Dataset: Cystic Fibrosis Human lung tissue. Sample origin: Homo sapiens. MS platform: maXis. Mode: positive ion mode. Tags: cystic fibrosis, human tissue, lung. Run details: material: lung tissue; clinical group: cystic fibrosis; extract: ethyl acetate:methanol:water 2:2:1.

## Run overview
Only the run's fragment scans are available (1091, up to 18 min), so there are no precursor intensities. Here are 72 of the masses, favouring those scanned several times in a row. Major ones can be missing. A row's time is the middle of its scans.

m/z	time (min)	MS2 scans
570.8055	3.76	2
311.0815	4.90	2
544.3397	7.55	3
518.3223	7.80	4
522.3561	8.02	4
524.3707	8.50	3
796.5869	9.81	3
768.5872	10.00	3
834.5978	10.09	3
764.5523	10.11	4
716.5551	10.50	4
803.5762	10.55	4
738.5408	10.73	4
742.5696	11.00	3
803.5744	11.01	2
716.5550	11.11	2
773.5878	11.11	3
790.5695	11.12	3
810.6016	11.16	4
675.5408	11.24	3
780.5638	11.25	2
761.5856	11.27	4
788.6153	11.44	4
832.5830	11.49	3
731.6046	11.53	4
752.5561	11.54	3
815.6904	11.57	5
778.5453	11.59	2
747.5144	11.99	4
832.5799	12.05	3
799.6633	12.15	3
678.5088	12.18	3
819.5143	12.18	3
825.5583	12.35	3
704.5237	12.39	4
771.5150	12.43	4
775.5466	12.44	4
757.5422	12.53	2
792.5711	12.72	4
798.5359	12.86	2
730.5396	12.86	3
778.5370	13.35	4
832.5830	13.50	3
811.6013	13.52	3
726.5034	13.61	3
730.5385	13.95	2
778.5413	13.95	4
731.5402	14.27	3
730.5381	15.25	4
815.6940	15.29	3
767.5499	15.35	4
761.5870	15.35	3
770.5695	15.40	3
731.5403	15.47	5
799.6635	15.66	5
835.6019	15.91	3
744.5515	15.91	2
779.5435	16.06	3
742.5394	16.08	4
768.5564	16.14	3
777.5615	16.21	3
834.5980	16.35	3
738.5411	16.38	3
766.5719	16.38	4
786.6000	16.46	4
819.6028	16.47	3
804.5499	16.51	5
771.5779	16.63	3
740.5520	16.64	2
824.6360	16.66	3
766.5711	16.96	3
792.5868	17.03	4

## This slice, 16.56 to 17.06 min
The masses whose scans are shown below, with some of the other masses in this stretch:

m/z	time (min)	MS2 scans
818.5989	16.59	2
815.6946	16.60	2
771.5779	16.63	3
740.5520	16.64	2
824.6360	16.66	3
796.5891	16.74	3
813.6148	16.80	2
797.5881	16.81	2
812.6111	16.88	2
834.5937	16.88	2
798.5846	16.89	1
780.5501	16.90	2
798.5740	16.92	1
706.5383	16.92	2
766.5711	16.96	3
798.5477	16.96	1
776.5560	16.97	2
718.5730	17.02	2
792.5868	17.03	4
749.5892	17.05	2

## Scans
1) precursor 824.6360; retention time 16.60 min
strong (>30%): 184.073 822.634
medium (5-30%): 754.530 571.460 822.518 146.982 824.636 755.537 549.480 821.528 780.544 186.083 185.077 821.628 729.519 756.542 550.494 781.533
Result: Tentatively the lipid SM 42:5;O3 (C47H87N2O7P, [M+H]+). The selected precursor is its M+1 isotope peak. Confidence 0.66.

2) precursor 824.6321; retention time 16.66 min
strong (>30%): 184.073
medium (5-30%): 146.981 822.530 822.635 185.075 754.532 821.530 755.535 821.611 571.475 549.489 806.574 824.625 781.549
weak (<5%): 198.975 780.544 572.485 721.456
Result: Tentatively the lipid SM 42:5;O3 (C47H87N2O7P, [M+H]+). The selected precursor is its M+1 isotope peak. Confidence 0.58.

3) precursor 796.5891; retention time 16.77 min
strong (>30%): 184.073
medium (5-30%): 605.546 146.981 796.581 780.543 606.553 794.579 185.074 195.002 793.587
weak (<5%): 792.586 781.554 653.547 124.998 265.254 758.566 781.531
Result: Tentative composition C45H83NO8P+.

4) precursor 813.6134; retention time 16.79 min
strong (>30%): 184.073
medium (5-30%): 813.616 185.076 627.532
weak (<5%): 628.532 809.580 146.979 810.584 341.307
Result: Likely formula C45H82NO8P ([M+NH4]+, ion C45H86N2O8P+). This scan alone may not settle the call. Confidence 0.72.
Peak formulas, by exact mass:
628.532 = C40H70NO4+
813.616 = C45H86N2O8P+ precursor

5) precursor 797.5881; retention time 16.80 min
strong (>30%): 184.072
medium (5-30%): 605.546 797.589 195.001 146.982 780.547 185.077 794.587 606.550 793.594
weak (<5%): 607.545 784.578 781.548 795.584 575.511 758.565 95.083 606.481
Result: Tentative composition C45H83NO8P+.

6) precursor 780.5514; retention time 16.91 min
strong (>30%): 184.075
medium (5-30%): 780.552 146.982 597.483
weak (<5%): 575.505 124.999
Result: Tentative composition C42H80NNaO8P+. Confidence 0.62. Class: Glycerophospholipids.

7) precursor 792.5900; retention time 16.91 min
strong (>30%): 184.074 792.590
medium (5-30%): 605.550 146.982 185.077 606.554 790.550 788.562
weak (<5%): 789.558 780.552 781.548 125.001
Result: Likely formula C46H82NO7P ([M+H]+, ion C46H83NO7P+). Confidence 0.84. Class: Glycerophospholipids. This scan alone may not settle the call.
Peak formulas, by exact mass:
605.550 = C39H73O4+
792.590 = C46H83NO7P+ precursor

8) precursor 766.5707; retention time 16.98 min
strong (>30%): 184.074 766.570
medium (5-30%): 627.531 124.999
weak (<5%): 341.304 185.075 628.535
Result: Ion formula C44H81NO7P+; adduct and structure open. Confidence 1.00.
Peak formulas, by exact mass:
341.304 = C21H41O3+
766.570 = C44H81NO7P+ precursor

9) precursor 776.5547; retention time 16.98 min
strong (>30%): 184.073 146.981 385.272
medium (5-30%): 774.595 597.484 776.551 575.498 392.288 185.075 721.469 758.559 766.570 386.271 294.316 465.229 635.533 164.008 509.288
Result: Tentative composition C45H79NO7P+. This spectrum alone may not be enough to confirm it. Confidence 0.68.
Peak formulas, by exact mass:
294.316 = C20H40N+
386.271 = C24H36NO3+
776.551 = C45H79NO7P+ precursor

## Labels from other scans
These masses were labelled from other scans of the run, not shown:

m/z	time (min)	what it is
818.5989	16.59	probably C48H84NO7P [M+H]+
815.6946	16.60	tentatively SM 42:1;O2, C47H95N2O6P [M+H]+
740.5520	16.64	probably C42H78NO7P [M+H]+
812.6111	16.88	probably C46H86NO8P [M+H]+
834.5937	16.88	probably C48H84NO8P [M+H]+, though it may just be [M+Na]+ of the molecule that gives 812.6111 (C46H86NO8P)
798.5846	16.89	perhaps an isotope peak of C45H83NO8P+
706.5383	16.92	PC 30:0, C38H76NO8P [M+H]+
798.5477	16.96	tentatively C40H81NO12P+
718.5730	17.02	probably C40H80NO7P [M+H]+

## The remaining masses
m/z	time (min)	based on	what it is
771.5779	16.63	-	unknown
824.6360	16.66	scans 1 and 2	perhaps an isotope peak of C47H88N2O7P+
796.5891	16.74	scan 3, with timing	probably [M+H]+ of the molecule that gives 813.6148 (C45H82NO8P)
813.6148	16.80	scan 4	probably C45H82NO8P [M+NH4]+
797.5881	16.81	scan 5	perhaps an isotope peak of C45H83NO8P+
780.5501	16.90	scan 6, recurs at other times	tentatively C42H80NNaO8P+ (perhaps background, or a peak's tail)
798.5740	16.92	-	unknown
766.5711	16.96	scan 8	C44H81NO7P+
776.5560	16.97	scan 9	tentatively C45H79NO7P+
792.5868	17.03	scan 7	probably C46H82NO7P [M+H]+
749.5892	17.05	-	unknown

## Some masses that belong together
- At 16.80 min, 2 masses probably come from one molecule, C45H82NO8P: 813.6148 [M+NH4]+ and 796.5891 [M+H]+.